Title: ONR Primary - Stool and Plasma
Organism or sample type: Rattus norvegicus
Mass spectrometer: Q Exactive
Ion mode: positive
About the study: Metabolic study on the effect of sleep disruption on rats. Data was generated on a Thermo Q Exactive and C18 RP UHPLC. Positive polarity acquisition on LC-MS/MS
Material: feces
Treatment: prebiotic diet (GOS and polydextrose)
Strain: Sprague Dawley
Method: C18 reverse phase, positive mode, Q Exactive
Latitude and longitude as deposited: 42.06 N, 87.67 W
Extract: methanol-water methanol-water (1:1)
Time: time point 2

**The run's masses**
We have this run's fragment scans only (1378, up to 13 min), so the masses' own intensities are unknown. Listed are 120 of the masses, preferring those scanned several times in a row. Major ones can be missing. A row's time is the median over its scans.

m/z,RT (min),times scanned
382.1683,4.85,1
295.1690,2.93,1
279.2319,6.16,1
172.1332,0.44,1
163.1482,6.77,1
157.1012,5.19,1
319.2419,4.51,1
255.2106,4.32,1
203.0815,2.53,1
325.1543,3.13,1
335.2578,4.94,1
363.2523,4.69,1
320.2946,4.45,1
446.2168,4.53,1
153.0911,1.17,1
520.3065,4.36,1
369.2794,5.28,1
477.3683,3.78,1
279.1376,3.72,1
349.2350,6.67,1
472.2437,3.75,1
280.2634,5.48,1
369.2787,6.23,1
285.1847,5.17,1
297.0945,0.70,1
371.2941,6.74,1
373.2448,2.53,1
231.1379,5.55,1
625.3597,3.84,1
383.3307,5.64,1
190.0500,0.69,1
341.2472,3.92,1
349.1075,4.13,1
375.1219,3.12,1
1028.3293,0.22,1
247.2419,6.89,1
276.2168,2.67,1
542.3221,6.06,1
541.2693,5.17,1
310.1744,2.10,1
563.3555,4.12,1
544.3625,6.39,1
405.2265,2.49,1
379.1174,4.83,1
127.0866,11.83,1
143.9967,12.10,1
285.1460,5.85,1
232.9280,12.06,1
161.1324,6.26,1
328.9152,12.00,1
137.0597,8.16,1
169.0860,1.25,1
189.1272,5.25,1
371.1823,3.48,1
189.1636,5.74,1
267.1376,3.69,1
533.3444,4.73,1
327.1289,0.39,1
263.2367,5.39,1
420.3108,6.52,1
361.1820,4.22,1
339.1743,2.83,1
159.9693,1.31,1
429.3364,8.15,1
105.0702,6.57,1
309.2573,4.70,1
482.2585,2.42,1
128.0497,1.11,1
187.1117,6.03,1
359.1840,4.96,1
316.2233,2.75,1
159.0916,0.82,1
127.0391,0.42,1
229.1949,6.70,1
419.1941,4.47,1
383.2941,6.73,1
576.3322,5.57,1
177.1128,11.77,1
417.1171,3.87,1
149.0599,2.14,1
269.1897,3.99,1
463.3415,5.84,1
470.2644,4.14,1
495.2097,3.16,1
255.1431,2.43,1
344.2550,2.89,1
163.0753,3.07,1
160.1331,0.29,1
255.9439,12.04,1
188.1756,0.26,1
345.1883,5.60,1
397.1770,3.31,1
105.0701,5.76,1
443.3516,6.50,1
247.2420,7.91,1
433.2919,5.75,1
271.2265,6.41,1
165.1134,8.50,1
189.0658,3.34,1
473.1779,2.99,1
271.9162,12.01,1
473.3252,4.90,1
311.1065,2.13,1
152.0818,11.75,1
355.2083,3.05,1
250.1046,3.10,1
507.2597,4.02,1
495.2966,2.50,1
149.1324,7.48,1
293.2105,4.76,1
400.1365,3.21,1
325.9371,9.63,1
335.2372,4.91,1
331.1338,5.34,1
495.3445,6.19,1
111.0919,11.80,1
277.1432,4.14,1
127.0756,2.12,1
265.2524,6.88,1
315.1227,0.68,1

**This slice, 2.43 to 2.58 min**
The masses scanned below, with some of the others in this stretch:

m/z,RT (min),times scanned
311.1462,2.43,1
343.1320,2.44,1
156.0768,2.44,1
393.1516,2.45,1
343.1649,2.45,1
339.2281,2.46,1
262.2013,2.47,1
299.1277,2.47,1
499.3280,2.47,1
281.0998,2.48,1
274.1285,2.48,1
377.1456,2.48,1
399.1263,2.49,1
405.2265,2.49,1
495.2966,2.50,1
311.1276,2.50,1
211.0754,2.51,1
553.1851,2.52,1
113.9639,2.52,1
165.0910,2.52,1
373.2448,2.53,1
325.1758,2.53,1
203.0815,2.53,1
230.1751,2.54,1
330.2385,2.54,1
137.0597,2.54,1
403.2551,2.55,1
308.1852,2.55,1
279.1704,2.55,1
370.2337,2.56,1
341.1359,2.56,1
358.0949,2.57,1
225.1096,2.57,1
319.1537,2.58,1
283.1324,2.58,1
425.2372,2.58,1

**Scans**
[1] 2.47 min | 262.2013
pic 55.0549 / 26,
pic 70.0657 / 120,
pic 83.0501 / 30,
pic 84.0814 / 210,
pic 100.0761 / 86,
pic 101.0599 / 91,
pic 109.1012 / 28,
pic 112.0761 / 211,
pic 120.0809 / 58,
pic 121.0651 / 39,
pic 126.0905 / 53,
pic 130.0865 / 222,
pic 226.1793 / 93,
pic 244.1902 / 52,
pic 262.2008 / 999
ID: Tentative composition C13H28NO4+. (p = 0.86).
Peaks: 262.2008: C13H28NO4+ precursor; 244.1902: C13H26NO3+ (loss of H2O); 130.0865: C6H12NO2+; 121.0651: C8H9O+; 120.0809: C8H10N+; 112.0761: C6H10NO+; 109.1012: C8H13+; 101.0599: C5H9O2+; 100.0761: C5H10NO+; 84.0814: C5H10N+; 83.0501: C5H7O+; 70.0657: C4H8N+; 55.0549: C4H7+

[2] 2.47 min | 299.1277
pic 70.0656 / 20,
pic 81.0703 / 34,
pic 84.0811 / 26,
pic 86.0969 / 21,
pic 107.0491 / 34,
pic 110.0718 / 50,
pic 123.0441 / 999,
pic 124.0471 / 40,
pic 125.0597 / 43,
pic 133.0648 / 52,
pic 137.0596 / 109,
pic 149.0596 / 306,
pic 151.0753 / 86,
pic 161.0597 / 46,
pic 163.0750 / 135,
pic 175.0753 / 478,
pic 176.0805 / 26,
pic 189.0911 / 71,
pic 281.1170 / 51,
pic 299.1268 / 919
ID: Composition C18H19O4+; not identified further. (p = 1.00).
Peaks: 299.1268: C18H19O4+ precursor; 281.1170: C18H17O3+ (loss of H2O); 189.0911: C12H13O2+; 175.0753: C11H11O2+; 163.0750: C10H11O2+; 161.0597: C10H9O2+; 151.0753: C9H11O2+; 149.0596: C9H9O2+; 137.0596: C8H9O2+; 133.0648: C9H9O+; 125.0597: C7H9O2+; 123.0441: C7H7O2+

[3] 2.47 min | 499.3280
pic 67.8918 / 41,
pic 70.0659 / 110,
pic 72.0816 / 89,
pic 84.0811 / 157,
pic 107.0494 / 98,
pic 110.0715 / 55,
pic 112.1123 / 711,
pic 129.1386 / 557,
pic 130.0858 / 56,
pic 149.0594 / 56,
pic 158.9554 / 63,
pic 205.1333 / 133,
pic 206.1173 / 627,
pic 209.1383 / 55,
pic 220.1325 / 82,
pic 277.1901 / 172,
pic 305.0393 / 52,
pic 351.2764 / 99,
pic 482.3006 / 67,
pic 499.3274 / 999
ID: [M+H]+ of C28H42N4O4; a weak lead is O=C(CCc1ccccc1O)NCCCNCCCCNCCCNC(=O)CCc1ccccc1O or something close to it. (p = 0.51). Likely class: Phenols.
Structure candidates for C28H42N4O4 [M+H]+, most likely first: O=C(CCc1ccccc1O)NCCCNCCCCNCCCNC(=O)CCc1ccccc1O: 0.17; NCCCNCCCCN(CCCNC(=O)CCc1ccc(O)cc1)C(=O)CCc1ccc(O)cc1 (in silico): 0.07; O=C(CCc1ccc(O)cc1)NCCCNCCCCNCCCNC(=O)CCc1ccc(O)cc1: 0.04; not listed: 0.72
Peaks: 499.3274: C28H43N4O4+ precursor; 482.3006: C28H40N3O4+ (loss of NH3); 351.2764: C19H35N4O2+; 220.1325: C11H16N4O+•; 206.1173: C12H16NO2+; 205.1333: C12H17N2O+; 149.0594: C9H9O2+; 130.0858: C6H12NO2+; 129.1386: C7H17N2+; 112.1123: C7H14N+; 110.0715: C5H8N3+; 107.0494: C7H7O+; 84.0811: C5H10N+; 72.0816: C4H10N+; 70.0659: C4H8N+

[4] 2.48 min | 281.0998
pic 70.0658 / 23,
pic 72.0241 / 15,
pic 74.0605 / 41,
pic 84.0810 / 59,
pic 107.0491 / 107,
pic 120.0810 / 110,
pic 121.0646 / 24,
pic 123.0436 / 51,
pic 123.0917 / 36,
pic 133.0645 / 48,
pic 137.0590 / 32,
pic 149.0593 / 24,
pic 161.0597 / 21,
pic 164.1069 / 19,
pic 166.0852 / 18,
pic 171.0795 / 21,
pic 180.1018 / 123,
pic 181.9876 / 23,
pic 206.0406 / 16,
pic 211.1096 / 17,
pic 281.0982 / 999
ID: Low-mass fragments fit 133.0645 C9H9O+, 123.0917 C7H11N2+, 121.0646 C8H9O+, 120.0810 C8H10N+, 107.0491 C7H7O+, 84.0810 C5H10N+, 74.0605 C3H8NO+, 70.0658 C4H8N+. Commonly read as 120.0810 (phenylalanine immonium), 84.0810 (lysine or pipecolate immonium), 70.0658 (proline immonium), though other structures fit. No formula scored well. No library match.

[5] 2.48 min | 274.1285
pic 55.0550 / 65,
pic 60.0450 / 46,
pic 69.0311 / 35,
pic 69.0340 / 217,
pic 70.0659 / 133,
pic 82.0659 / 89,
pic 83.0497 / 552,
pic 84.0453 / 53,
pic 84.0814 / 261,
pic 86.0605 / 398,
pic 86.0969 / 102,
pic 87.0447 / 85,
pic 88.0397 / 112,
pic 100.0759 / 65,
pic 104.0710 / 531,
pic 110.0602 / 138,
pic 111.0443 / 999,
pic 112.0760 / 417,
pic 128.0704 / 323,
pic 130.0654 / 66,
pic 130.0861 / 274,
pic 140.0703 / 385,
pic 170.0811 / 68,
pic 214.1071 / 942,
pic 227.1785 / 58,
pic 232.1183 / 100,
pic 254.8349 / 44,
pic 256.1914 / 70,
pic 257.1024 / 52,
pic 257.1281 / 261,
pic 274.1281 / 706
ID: Composition C12H20NO6+; not identified further. (p = 0.99).
Peaks: 274.1281: C12H20NO6+ precursor; 257.1024: C12H17O6+ (loss of NH3); 232.1183: C10H18NO5+ (loss of C2H2O); 214.1071: C10H16NO4+ (loss of C2H4O2); 170.0811: C8H12NO3+; 140.0703: C7H10NO2+; 130.0861: C6H12NO2+; 130.0654: C9H8N+; 128.0704: C6H10NO2+; 112.0760: C6H10NO+; 111.0443: C6H7O2+; 110.0602: C6H8NO+; 104.0710: C4H10NO2+; 100.0759: C5H10NO+; 88.0397: C3H6NO2+; 87.0447: C4H7O2+; 86.0969: C5H12N+; 86.0605: C4H8NO+; 84.0814: C5H10N+; 84.0453: C4H6NO+; 83.0497: C5H7O+; 82.0659: C5H8N+; 70.0659: C4H8N+; 69.0340: C4H5O+; 60.0450: C2H6NO+; 55.0550: C4H7+

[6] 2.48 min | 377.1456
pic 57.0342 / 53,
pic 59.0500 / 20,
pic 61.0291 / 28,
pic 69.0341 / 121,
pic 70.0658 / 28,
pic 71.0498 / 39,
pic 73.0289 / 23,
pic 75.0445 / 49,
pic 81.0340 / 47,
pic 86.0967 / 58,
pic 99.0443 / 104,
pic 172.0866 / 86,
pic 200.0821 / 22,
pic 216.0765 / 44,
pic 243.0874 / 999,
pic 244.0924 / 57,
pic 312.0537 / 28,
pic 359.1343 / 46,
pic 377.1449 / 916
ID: C17H20N4O6, seen as [M+H]+. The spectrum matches Riboflavin, c1(C)cc2c(cc1C)nc1c(=O)[nH]c(=O)nc-1n2CC(O)C(O)C(O)CO (MSI level 2). Belongs to Organoheterocyclic compounds > Pteridines and derivatives.
Peaks: 377.1449: C17H21N4O6+ precursor; 359.1343: C17H19N4O5+ (loss of H2O); 216.0765: C11H10N3O2+; 200.0821: C11H10N3O+; 172.0866: C10H10N3+; 99.0443: C5H7O2+; 81.0340: C5H5O+; 75.0445: C3H7O2+; 73.0289: C3H5O2+; 71.0498: C4H7O+; 69.0341: C4H5O+; 61.0291: C2H5O2+; 59.0500: C3H7O+; 57.0342: C3H5O+

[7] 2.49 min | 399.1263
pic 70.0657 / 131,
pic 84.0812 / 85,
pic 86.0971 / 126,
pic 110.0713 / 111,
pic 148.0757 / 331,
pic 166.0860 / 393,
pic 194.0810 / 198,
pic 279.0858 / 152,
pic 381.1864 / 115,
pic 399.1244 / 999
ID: Appears at about the same time as scan 6, and the two masses fit one molecule, C17H20N4O6, as [M+H]+ there and [M+Na]+ here. Without that clue: Low-mass fragments fit 110.0713 C5H8N3+, 86.0971 C5H12N+, 84.0812 C5H10N+, 70.0657 C4H8N+. Commonly read as 110.0713 (histidine immonium), 86.0971 (leucine or isoleucine immonium), 84.0812 (lysine or pipecolate immonium), though other structures fit. Formula candidates: C14H19N6O8+, score 0.29. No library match.

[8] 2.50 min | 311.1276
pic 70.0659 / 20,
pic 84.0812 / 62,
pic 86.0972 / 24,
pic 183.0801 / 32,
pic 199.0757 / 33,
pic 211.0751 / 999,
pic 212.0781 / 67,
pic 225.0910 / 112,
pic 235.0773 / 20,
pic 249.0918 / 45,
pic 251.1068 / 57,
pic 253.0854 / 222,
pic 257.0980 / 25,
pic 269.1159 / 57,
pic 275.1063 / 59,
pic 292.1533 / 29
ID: Likely formula C19H18O4 ([M+H]+, ion C19H19O4+). (p = 0.79).
Structure candidates for C19H18O4 [M+H]+, most likely first: O=C1CCc2ccc(O)c(c2)-c2cc(ccc2O)CCC(=O)C1 (in silico): 0.11; O=C1C=CC(O)Cc2ccc(O)c(c2)-c2cc(ccc2O)CC1: 0.06; not listed: 0.83
Peaks: 275.1063: C19H15O2+ (loss of 2 H2O); 253.0854: C16H13O3+ (loss of C3H6O); 251.1068: C17H15O2+ (loss of C2H4O2); 249.0918: C17H13O2+ (loss of C2H6O2); 225.0910: C15H13O2+ (loss of C4H6O2); 211.0751: C14H11O2+

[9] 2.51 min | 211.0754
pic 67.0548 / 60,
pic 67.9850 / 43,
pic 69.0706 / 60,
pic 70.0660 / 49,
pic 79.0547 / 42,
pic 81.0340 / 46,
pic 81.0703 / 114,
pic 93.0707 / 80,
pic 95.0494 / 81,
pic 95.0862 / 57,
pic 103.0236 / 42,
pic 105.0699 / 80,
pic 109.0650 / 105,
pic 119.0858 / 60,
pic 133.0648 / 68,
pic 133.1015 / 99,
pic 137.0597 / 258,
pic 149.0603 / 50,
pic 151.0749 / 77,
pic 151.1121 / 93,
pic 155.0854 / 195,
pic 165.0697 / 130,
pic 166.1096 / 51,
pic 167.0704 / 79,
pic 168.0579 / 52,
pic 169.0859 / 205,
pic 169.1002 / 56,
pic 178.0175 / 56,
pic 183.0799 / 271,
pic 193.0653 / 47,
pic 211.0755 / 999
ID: Losses from the precursor: H2O to 193.0653, CO to 183.0799, CH2O2 to 165.0697. Low-mass fragments fit 155.0854 C12H11+, 133.1015 C10H13+, 105.0699 C8H9+, 81.0340 C5H5O+, 79.0547 C6H7+, 69.0706 C5H9+, 67.0548 C5H7+. No formula scored well. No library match.

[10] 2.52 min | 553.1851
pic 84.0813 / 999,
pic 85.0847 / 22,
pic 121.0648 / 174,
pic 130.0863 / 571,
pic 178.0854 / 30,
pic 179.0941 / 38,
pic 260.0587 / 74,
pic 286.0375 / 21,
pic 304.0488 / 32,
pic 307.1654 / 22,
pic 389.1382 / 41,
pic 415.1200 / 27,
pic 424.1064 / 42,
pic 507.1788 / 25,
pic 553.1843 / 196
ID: Low-mass fragments fit 130.0863 C6H12NO2+, 121.0648 C8H9O+, 84.0813 C5H10N+. Commonly read as 84.0813 (lysine or pipecolate immonium), though other structures fit. Formula candidates: C25H33N2O10S+, score 0.22. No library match.

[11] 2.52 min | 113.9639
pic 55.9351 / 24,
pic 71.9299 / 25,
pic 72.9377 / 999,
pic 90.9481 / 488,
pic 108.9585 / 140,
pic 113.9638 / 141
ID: Reads as iron adduct ion (FeC2H4NO+). (p = 0.97)

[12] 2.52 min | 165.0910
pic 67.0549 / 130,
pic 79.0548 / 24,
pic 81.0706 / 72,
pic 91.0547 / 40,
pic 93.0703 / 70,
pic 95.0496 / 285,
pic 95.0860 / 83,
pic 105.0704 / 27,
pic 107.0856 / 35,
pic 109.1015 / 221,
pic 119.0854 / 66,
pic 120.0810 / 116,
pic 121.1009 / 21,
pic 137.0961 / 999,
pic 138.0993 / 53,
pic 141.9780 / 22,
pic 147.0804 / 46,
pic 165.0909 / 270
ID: Losses from the precursor: CO to 137.0961. Formula candidates: C10H13O2+, score 0.94. Under C10H13O2+: fragment formulas: 147.0804 C10H11O+, 137.0961 C9H13O+, 119.0854 C9H11+, 109.1015 C8H13+, 95.0860 C7H11+, 95.0496 C6H7O+, 93.0703 C7H9+, 81.0706 C6H9+, 67.0549 C5H7+. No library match.

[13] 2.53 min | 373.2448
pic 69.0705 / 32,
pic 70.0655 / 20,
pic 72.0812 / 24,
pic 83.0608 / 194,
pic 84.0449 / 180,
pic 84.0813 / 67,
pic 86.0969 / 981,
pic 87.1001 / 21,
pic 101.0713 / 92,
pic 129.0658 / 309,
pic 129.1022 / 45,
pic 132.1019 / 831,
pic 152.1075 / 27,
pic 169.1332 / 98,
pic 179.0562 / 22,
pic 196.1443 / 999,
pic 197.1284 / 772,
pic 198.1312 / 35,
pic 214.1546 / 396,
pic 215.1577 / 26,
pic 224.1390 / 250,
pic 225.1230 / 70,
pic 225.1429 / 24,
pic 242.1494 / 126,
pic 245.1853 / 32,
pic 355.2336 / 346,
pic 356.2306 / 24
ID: Likely formula C17H32N4O5 ([M+H]+, ion C17H33N4O5+). (p = 0.99).
Structure candidates for C17H32N4O5 [M+H]+, most likely first: Gln-Ile-Leu, CCC(C)C(NC(=O)C(N)CCC(N)=O)C(=O)NC(CC(C)C)C(=O)O: 0.08; Gln-Leu-Ile, CCC(C)C(NC(=O)C(CC(C)C)NC(=O)C(N)CCC(N)=O)C(=O)O: 0.05; Gln-Leu-Leu, CC(C)CC(NC(=O)C(CC(C)C)NC(=O)C(N)CCC(N)=O)C(=O)O: 0.05; not listed: 0.82
Peaks: 355.2336: C17H31N4O4+ (loss of H2O); 242.1494: C11H20N3O3+; 225.1230: C11H17N2O3+; 224.1390: C11H18N3O2+; 214.1546: C10H20N3O2+; 197.1284: C10H17N2O2+; 196.1443: C10H18N3O+; 169.1332: C9H17N2O+; 132.1019: C6H14NO2+; 129.1022: C6H13N2O+; 129.0658: C5H9N2O2+; 101.0713: C4H9N2O+; 86.0969: C5H12N+; 84.0813: C5H10N+; 84.0449: C4H6NO+; 83.0608: C4H7N2+

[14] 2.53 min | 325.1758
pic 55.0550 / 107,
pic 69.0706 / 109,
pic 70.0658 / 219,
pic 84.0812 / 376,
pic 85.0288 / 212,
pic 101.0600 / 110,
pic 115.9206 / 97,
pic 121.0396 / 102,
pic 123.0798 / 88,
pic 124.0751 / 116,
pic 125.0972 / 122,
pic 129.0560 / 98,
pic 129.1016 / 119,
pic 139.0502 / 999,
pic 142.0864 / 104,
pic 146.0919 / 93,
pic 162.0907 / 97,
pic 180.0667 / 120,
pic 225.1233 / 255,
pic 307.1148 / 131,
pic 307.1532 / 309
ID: Low-mass fragments fit 142.0864 C7H12NO2+, 139.0502 C6H7N2O2+, 101.0600 C5H9O2+, 85.0288 C4H5O2+, 84.0812 C5H10N+, 70.0658 C4H8N+, 69.0706 C5H9+. Commonly read as 84.0812 (lysine or pipecolate immonium), 70.0658 (proline immonium), though other structures fit. No formula scored well. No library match.

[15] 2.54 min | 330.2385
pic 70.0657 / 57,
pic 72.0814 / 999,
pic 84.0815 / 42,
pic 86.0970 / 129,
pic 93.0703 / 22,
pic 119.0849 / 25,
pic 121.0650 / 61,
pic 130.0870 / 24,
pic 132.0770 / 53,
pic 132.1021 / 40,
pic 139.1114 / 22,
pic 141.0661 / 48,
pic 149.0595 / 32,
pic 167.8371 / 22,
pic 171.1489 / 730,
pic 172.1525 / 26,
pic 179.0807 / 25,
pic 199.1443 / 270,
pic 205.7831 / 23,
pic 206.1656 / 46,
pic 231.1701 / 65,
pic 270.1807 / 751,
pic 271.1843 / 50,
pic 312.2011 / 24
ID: Likely formula C16H31N3O4 ([M+H]+, ion C16H32N3O4+). (p = 0.94).
Structure candidates for C16H31N3O4 [M+H]+, most likely first: Val-Val-Leu, CC(C)CC(NC(=O)C(NC(=O)C(N)C(C)C)C(C)C)C(=O)O: 0.29; Val-Val-Ile, CCC(C)C(NC(=O)C(NC(=O)C(N)C(C)C)C(C)C)C(=O)O: 0.18; not listed: 0.53
Peaks: 270.1807: C13H24N3O3+ (loss of C3H8O); 231.1701: C11H23N2O3+ (loss of C5H9NO); 199.1443: C10H19N2O2+; 171.1489: C9H19N2O+; 141.0661: C6H9N2O2+; 132.0770: C4H10N3O2+; 121.0650: C8H9O+; 86.0970: C5H12N+; 84.0815: C5H10N+; 72.0814: C4H10N+; 70.0657: C4H8N+

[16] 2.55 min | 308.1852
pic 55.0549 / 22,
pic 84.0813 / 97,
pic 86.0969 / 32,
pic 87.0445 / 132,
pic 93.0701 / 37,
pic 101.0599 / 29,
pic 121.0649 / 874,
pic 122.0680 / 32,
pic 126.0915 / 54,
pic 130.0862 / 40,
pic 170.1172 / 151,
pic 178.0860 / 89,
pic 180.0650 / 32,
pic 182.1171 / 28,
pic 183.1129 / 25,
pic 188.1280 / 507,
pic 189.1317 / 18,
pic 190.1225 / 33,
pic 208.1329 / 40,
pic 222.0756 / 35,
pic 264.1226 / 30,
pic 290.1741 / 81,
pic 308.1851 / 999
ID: Composition C17H26NO4+; not identified further. (p = 0.98).
Peaks: 308.1851: C17H26NO4+ precursor; 222.0756: C11H12NO4+ (loss of C6H14); 208.1329: C12H18NO2+; 188.1280: C9H18NO3+; 178.0860: C10H12NO2+; 170.1172: C9H16NO2+; 130.0862: C6H12NO2+; 126.0915: C7H12NO+; 121.0649: C8H9O+; 93.0701: C7H9+; 87.0445: C4H7O2+; 84.0813: C5H10N+

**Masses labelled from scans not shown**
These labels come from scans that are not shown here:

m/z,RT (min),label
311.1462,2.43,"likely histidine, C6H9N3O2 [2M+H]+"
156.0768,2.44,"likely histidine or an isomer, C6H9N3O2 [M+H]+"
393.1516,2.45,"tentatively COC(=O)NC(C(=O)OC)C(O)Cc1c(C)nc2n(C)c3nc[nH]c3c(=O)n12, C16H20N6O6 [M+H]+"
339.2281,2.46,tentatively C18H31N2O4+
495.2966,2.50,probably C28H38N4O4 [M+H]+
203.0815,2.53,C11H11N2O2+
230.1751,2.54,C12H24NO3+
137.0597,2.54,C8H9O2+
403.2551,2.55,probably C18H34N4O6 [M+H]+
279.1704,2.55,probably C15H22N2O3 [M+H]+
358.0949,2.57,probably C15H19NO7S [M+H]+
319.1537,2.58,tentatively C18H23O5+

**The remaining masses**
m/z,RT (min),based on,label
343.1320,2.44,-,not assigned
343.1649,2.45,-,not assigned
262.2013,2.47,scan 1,tentatively C13H28NO4+
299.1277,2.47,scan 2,C18H19O4+
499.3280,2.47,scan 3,"tentatively O=C(CCc1ccccc1O)NCCCNCCCCNCCCNC(=O)CCc1ccccc1O or an isomer, C28H42N4O4 [M+H]+"
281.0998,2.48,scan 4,not assigned
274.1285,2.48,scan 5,C12H20NO6+
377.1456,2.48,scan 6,"putatively Riboflavin, C17H20N4O6 [M+H]+"
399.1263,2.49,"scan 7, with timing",probably [M+Na]+ of the molecule that gives 377.1456 (putatively Riboflavin)
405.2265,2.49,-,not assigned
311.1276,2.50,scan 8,probably C19H18O4 [M+H]+
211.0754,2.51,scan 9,not assigned
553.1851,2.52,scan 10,not assigned
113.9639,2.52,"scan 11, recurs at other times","probably an iron adduct ion (perhaps background, or a peak's tail)"
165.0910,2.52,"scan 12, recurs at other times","not assigned (perhaps background, or a peak's tail)"
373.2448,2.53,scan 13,probably C17H32N4O5 [M+H]+
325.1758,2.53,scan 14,not assigned
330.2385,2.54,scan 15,probably C16H31N3O4 [M+H]+
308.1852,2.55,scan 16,C17H26NO4+
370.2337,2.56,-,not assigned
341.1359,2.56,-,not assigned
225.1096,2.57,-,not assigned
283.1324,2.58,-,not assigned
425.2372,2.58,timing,probably [M+Na]+ of the molecule that gives 403.2551 (C18H34N4O6)

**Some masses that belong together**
- At 2.48 min, 2 masses probably come from one molecule, putatively Riboflavin (C17H20N4O6): 377.1456 [M+H]+ and 399.1263 [M+Na]+.
- At 2.55 min, 2 masses probably come from one molecule, C18H34N4O6: 403.2551 [M+H]+ and 425.2372 [M+Na]+.